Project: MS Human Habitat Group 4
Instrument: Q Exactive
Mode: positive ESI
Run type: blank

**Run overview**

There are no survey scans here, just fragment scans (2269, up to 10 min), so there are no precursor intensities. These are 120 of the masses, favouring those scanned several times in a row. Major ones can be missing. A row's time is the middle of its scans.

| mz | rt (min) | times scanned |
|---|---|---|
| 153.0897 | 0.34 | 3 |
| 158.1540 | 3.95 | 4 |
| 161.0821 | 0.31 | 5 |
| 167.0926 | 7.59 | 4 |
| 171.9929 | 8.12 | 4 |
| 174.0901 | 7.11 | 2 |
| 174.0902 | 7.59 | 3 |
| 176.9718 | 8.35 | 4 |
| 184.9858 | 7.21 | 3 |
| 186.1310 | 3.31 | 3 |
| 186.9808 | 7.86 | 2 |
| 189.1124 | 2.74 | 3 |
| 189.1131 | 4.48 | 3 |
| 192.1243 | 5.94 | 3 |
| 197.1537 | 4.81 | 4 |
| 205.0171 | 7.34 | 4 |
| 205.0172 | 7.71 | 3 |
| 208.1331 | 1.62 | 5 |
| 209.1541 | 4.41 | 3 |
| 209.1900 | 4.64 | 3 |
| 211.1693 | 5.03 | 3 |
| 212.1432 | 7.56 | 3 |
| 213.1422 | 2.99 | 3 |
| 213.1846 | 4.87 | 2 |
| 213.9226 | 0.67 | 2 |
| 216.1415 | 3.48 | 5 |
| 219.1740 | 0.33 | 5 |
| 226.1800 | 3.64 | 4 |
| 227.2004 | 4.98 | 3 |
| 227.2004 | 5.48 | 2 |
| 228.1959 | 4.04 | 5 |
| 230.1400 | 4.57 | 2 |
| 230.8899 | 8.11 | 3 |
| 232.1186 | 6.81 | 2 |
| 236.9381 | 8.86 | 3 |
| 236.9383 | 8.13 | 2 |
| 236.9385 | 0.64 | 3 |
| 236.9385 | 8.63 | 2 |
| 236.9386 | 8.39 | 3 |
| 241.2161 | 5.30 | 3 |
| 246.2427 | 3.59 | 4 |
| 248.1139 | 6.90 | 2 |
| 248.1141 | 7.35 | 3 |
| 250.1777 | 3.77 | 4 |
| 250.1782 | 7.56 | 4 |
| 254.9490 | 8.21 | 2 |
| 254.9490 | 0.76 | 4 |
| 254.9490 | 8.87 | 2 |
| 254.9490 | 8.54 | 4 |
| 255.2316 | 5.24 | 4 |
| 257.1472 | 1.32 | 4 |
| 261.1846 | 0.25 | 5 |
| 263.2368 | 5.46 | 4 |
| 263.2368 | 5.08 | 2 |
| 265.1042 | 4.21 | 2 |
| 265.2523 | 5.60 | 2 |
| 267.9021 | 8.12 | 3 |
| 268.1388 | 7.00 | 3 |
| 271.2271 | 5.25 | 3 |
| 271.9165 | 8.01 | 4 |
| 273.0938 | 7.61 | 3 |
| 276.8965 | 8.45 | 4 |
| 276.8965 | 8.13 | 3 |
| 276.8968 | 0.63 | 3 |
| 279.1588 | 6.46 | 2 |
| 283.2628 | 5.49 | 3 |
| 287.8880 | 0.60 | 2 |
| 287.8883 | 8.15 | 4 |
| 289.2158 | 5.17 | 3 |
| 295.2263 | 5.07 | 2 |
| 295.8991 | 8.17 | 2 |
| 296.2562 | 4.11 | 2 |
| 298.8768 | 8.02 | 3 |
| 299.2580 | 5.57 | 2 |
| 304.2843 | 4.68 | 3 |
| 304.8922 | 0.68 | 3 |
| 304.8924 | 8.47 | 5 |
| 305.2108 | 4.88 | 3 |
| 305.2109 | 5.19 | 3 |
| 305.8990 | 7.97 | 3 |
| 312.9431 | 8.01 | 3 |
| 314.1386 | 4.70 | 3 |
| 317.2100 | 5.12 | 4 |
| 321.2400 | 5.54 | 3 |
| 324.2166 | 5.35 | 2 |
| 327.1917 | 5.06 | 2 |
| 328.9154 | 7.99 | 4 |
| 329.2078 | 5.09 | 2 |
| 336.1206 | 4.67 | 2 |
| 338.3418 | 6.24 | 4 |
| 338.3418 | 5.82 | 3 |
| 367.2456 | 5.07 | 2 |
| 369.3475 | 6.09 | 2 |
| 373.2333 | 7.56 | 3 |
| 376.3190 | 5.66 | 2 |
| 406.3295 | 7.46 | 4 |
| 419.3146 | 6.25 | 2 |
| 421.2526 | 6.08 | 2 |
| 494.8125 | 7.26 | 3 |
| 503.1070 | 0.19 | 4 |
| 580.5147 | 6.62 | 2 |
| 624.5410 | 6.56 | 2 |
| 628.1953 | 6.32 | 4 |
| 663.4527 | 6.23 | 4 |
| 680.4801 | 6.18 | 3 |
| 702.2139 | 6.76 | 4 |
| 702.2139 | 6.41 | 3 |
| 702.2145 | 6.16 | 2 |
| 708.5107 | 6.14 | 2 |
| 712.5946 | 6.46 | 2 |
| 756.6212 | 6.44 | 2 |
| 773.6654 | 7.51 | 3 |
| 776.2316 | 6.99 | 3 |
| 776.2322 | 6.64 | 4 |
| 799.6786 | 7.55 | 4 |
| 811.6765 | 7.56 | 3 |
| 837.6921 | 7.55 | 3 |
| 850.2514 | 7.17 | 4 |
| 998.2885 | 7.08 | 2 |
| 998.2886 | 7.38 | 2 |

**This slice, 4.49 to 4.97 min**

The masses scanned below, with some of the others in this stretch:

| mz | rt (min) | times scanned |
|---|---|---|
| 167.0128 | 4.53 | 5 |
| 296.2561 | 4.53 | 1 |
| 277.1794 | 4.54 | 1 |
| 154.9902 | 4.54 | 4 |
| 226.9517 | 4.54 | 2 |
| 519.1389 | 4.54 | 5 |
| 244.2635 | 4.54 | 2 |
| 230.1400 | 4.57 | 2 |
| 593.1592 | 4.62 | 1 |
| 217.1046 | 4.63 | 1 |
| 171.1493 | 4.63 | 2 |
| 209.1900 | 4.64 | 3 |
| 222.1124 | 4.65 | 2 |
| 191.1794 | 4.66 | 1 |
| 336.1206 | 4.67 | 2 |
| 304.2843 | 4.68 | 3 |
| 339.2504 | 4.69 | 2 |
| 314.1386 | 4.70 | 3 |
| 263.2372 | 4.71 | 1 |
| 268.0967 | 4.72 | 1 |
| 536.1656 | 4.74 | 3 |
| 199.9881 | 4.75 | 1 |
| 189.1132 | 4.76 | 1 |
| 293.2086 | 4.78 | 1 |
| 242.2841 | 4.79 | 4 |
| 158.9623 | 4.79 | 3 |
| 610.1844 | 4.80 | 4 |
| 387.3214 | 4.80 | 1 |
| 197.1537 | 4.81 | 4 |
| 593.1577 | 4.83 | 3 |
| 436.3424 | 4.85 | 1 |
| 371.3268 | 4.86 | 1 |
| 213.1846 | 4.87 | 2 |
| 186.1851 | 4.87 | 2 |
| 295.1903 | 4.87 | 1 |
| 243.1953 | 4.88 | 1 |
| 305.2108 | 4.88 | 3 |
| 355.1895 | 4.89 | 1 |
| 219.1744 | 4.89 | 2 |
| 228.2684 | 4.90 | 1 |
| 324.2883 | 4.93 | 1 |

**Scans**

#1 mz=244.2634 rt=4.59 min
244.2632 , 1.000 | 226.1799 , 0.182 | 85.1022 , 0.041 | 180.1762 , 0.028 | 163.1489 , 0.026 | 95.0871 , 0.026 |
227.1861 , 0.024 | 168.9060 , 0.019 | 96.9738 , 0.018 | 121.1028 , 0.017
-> Best ion formula, uncertain: C15H34NO+. This scan alone may not settle the call.

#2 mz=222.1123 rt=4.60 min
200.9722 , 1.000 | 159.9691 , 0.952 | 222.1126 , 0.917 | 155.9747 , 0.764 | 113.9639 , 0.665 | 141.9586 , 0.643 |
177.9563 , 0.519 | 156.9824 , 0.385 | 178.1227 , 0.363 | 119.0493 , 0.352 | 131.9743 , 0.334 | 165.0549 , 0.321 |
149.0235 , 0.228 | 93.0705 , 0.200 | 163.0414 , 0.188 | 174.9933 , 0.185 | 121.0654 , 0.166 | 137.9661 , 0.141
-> Ion formula C12H16NO3+; adduct and structure open. This scan alone may not settle the call. Some main peaks are unassigned, so the spectrum may be mixed.

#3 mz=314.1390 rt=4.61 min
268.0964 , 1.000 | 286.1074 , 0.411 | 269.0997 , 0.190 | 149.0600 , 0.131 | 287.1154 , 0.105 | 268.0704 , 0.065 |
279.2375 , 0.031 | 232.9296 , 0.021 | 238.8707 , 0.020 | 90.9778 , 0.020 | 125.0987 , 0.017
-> Ion formula C18H20NO4+; adduct and structure open.

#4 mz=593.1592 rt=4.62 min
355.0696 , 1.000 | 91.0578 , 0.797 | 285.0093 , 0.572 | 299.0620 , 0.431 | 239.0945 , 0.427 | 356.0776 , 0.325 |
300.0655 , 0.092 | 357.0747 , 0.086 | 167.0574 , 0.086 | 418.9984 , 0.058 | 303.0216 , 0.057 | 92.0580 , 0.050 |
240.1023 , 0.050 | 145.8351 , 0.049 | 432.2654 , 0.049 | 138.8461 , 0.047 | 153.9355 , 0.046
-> Reads as siloxane background ion.

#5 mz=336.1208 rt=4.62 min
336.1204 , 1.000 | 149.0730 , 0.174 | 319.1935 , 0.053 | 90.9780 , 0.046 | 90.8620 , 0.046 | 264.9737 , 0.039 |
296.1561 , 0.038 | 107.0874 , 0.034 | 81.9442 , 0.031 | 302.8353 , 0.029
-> Ion formula C18H19NNaO4+; adduct and structure open. This ion alone may not settle the call.

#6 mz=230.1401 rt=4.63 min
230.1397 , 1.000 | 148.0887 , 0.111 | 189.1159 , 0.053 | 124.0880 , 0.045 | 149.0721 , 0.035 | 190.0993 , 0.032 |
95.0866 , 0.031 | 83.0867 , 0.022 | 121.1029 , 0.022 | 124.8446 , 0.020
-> Ion formula C12H16N5+; adduct and structure open. This scan alone may not settle the call.

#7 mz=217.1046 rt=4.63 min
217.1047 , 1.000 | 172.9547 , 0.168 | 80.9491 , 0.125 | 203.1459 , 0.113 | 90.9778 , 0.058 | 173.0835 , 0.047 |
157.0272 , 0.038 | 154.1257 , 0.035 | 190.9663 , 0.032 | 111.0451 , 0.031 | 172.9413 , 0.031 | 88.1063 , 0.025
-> Reads as inorganic or metal-containing ion. This scan alone may not settle the call.

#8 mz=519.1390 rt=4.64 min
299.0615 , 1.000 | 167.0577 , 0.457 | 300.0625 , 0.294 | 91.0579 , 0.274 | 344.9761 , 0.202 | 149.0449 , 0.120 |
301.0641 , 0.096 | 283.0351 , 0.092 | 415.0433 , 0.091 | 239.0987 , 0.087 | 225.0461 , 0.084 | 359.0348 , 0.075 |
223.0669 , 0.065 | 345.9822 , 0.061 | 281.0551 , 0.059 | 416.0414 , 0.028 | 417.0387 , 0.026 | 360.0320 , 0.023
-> Reads as siloxane background ion.

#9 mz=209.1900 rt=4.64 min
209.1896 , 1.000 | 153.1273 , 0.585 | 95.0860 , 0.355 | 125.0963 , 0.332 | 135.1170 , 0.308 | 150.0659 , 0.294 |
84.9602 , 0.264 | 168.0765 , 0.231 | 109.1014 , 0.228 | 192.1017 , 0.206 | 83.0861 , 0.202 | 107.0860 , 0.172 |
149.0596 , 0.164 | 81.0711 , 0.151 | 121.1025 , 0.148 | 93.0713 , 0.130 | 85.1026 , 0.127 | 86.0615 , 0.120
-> Likely formula C14H24O ([M+H]+, ion C14H25O+). This scan alone may not settle the call.
Peaks:
81.0711 C6H9+ (C8H16O lost)
83.0861 C6H11+ (C8H14O lost)
95.0860 C7H11+ (C7H14O lost)
107.0860 C8H11+ (C6H14O lost)
109.1014 C8H13+ (C6H12O lost)
121.1025 C9H13+ (C5H12O lost)
125.0963 C8H13O+ (C6H12 lost)
135.1170 C10H15+ (C4H10O lost)
153.1273 C10H17O+ (C4H8 lost)
209.1896 C14H25O+ precursor

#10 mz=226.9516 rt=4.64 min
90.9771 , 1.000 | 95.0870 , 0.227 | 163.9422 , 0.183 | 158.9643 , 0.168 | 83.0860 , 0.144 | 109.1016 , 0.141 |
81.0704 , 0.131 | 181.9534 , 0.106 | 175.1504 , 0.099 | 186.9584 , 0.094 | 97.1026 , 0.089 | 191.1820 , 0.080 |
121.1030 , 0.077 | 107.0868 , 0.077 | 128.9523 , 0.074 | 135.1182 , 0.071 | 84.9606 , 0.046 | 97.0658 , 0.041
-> Reads as salt cluster ion. This scan alone may not settle the call.

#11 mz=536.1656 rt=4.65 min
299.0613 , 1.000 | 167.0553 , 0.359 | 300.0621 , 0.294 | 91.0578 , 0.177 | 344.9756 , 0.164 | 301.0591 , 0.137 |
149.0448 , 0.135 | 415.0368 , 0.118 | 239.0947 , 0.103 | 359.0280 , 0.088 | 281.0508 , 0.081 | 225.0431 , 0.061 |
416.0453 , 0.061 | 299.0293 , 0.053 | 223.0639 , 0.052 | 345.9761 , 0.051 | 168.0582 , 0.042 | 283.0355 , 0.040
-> Reads as siloxane background ion.

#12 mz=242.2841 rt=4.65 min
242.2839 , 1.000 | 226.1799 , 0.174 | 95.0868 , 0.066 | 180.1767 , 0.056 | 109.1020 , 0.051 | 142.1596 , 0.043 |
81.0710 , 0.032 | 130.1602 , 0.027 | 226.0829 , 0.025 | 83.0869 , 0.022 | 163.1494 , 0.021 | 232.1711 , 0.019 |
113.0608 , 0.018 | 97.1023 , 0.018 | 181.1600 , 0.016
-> Best ion formula, uncertain: C16H36N+.

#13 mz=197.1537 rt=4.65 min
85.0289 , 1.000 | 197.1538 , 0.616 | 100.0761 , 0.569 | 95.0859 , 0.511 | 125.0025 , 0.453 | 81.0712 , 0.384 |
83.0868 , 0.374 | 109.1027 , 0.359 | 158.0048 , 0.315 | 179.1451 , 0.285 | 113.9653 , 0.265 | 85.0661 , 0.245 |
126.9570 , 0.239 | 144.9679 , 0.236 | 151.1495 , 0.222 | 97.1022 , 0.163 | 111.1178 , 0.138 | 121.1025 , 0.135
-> Ion formula C12H21O2+; adduct and structure open.

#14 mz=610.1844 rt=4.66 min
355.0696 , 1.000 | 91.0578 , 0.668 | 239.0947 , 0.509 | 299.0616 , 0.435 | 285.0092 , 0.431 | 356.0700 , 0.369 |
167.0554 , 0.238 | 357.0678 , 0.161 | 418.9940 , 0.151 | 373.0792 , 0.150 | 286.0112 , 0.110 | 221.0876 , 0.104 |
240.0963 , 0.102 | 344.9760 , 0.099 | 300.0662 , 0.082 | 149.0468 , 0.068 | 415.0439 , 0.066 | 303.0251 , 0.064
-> Reads as siloxane background ion.

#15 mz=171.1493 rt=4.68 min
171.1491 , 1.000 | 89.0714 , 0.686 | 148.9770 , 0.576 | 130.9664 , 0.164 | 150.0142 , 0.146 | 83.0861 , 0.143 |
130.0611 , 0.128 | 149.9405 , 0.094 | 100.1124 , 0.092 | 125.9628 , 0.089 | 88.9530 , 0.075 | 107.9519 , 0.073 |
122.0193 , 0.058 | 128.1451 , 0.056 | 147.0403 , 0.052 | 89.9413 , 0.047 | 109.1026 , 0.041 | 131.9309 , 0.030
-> Best ion formula, uncertain: C9H19N2O+.

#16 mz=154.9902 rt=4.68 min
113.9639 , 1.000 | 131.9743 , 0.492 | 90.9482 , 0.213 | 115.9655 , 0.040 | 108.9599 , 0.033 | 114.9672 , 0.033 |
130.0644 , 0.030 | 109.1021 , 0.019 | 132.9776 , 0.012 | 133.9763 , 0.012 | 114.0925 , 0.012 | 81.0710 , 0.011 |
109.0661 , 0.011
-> Reads as inorganic or metal-containing ion.

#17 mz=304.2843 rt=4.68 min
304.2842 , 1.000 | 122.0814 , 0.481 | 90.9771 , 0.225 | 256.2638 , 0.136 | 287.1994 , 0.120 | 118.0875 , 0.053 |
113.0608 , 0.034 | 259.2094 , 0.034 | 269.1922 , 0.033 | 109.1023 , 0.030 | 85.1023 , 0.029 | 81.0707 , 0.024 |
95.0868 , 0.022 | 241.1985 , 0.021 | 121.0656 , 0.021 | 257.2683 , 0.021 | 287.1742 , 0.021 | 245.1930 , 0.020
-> Best ion formula, uncertain: C17H38NO3+. The call may need more than this one scan.
Possible structures for C17H37NO3 [M+H]+ (probability):
N,N-bis(2-hydroxyethyl)tridecan-1-amine oxide, CCCCCCCCCCCCC[N+]([O-])(CCO)CCO 0.18
none of these 0.82
Peaks:
81.0707 C6H9+
85.1023 C6H13+
95.0868 C7H11+
109.1023 C8H13+
113.0608 C6H9O2+
118.0875 C5H12NO2+ (C12H26O lost)
122.0814 C4H12NO3+ (C13H26 lost)
256.2638 C16H34NO+ (CH4O2 lost)
304.2842 C17H38NO3+ precursor

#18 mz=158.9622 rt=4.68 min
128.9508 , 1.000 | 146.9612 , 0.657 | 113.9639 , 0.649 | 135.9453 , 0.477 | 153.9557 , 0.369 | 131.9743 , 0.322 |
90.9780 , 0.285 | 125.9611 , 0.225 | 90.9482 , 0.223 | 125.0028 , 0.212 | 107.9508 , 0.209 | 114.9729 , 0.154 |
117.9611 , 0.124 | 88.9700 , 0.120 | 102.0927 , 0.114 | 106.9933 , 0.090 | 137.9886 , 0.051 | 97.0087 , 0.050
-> Reads as salt cluster ion.

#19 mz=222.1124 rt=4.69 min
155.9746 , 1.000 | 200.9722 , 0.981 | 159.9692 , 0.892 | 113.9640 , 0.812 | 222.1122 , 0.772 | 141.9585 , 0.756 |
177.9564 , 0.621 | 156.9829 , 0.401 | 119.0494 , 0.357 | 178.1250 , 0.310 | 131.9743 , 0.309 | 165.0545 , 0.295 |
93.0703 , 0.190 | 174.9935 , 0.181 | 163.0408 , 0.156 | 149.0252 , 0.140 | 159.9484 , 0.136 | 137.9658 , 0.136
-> Ion formula C12H16NO3+; adduct and structure open. This scan alone may not settle the call. Some main peaks are unassigned, so the spectrum may be mixed.

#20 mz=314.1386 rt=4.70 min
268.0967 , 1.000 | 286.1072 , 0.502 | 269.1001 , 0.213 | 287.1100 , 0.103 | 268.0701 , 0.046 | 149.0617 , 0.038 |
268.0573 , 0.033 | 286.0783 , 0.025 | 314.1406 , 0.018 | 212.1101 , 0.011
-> Ion formula C18H20NO4+; adduct and structure open.

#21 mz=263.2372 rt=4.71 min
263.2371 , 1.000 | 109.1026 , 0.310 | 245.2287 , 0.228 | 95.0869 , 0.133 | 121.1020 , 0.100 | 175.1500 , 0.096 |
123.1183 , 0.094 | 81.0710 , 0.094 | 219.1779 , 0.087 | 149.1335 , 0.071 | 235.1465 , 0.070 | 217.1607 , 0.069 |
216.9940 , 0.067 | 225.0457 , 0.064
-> Ion formula C18H31O+; adduct and structure open.

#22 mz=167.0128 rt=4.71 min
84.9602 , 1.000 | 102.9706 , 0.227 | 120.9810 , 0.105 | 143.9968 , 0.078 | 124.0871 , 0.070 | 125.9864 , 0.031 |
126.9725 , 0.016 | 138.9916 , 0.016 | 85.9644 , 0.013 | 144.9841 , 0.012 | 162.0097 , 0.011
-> Reads as inorganic or metal-containing ion.

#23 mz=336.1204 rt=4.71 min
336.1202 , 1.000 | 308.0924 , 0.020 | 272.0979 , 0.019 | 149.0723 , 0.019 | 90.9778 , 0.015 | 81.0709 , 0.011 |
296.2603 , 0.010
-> Ion formula C18H19NNaO4+; adduct and structure open. This ion alone may not settle the call.

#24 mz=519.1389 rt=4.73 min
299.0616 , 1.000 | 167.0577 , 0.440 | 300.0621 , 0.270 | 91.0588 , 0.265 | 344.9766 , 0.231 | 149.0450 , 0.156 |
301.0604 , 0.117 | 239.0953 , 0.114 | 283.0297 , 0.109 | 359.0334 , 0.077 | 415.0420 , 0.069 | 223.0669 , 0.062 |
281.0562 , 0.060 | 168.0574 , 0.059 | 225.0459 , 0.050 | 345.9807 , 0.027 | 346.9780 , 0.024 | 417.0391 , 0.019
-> Reads as siloxane background ion.

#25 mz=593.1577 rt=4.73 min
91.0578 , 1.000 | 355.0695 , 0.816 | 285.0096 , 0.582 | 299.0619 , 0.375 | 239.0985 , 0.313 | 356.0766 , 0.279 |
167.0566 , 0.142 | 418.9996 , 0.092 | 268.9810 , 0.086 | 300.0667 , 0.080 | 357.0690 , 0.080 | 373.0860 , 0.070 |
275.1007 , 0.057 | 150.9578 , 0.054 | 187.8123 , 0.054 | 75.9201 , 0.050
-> Reads as siloxane background ion.

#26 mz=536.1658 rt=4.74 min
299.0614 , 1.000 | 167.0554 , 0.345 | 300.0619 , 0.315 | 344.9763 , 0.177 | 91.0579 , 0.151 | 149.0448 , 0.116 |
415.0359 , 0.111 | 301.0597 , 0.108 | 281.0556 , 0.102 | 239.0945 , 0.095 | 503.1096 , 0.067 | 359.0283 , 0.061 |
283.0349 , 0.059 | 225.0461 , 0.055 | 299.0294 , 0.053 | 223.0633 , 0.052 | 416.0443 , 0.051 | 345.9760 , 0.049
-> Reads as siloxane background ion.

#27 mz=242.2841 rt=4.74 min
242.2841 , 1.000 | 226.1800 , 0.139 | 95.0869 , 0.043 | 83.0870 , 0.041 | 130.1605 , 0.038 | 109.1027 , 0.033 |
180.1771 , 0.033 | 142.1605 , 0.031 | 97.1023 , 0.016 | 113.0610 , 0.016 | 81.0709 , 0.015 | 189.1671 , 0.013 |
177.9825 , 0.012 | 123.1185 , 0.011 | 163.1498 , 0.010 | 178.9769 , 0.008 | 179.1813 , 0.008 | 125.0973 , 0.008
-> Best ion formula, uncertain: C16H36N+. This scan alone may not settle the call.

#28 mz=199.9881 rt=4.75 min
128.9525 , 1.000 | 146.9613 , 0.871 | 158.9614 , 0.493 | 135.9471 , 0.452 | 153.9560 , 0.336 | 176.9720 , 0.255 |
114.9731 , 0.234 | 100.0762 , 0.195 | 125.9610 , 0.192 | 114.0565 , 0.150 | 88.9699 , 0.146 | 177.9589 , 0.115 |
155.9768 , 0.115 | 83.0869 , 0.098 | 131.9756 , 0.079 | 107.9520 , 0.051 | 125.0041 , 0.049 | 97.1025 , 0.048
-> Reads as inorganic or metal-containing ion.

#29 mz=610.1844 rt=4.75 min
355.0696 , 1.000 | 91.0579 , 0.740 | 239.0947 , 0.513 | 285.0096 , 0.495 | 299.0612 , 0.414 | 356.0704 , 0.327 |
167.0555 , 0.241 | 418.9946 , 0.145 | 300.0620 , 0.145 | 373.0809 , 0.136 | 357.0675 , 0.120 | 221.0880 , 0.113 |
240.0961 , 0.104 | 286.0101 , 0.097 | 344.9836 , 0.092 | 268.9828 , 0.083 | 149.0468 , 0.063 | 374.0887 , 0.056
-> Reads as siloxane background ion.

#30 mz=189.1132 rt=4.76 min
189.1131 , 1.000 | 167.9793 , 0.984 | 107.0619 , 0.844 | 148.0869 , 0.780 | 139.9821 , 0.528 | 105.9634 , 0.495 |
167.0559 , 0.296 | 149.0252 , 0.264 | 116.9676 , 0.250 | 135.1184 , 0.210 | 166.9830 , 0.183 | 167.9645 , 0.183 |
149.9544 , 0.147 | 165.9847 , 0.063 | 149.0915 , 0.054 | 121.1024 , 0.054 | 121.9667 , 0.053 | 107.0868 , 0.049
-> Best ion formula, uncertain: C10H13N4+. May be an in-source fragment. Some main peaks are unassigned, so the spectrum may be mixed.

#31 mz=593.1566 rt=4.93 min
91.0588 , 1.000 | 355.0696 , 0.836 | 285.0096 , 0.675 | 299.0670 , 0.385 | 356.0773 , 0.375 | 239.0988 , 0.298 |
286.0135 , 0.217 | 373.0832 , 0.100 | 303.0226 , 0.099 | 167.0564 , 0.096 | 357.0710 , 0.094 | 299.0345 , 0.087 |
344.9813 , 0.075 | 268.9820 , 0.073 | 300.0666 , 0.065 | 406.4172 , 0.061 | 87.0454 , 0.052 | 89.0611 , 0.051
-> Reads as siloxane background ion.

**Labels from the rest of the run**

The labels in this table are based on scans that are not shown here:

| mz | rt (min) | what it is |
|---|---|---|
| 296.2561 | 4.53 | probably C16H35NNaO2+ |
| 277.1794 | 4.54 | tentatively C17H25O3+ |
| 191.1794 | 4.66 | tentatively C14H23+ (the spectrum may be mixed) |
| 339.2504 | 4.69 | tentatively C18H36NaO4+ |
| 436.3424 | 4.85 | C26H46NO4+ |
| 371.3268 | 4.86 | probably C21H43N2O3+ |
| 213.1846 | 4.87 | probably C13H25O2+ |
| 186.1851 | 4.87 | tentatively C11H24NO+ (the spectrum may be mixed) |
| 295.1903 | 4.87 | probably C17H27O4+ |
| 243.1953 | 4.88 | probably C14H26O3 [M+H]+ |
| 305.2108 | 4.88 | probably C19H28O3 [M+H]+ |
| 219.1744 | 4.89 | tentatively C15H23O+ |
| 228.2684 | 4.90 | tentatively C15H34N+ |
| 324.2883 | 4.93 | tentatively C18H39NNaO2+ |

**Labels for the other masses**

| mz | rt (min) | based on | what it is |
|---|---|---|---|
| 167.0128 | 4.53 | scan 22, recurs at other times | probably an inorganic or metal-containing ion (perhaps background, or a peak's tail) |
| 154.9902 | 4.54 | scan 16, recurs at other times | probably an inorganic or metal-containing ion (perhaps background, or a peak's tail) |
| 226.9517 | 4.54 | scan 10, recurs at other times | probably a salt cluster ion (perhaps background, or a peak's tail) |
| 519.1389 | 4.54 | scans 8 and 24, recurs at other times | probably a siloxane background ion (perhaps background, or a peak's tail) |
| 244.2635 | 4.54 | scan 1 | tentatively C15H34NO+ |
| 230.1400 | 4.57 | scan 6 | probably C12H16N5+ |
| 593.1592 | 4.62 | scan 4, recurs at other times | probably a siloxane background ion (perhaps background, or a peak's tail) |
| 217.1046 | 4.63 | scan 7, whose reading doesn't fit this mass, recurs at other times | unknown (perhaps background, or a peak's tail) |
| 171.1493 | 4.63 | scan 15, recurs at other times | tentatively C9H19N2O+ (perhaps background, or a peak's tail) |
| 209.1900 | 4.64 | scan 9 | probably C14H24O [M+H]+ |
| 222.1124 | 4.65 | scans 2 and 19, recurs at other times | probably C12H16NO3+ (the spectrum may be mixed) (perhaps background, or a peak's tail) |
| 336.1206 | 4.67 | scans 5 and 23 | probably C18H19NNaO4+ |
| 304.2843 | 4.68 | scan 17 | tentatively C17H38NO3+ |
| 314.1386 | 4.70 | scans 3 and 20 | probably C18H20NO4+ |
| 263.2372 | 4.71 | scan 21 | probably C18H31O+ |
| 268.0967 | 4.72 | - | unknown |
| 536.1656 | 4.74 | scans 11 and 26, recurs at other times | probably a siloxane background ion (perhaps background, or a peak's tail) |
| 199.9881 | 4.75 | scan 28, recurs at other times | probably an inorganic or metal-containing ion (perhaps background, or a peak's tail) |
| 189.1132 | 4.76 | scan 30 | tentatively C10H13N4+ (the spectrum may be mixed) |
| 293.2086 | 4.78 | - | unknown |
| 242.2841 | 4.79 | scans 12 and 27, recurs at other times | tentatively C16H36N+ (perhaps background, or a peak's tail) |
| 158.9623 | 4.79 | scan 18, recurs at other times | probably a salt cluster ion (perhaps background, or a peak's tail) |
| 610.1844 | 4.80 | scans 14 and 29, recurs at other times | probably a siloxane background ion (perhaps background, or a peak's tail) |
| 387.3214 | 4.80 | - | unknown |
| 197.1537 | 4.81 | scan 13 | probably C12H21O2+ |
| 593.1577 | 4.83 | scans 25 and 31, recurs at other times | probably a siloxane background ion (perhaps background, or a peak's tail) |
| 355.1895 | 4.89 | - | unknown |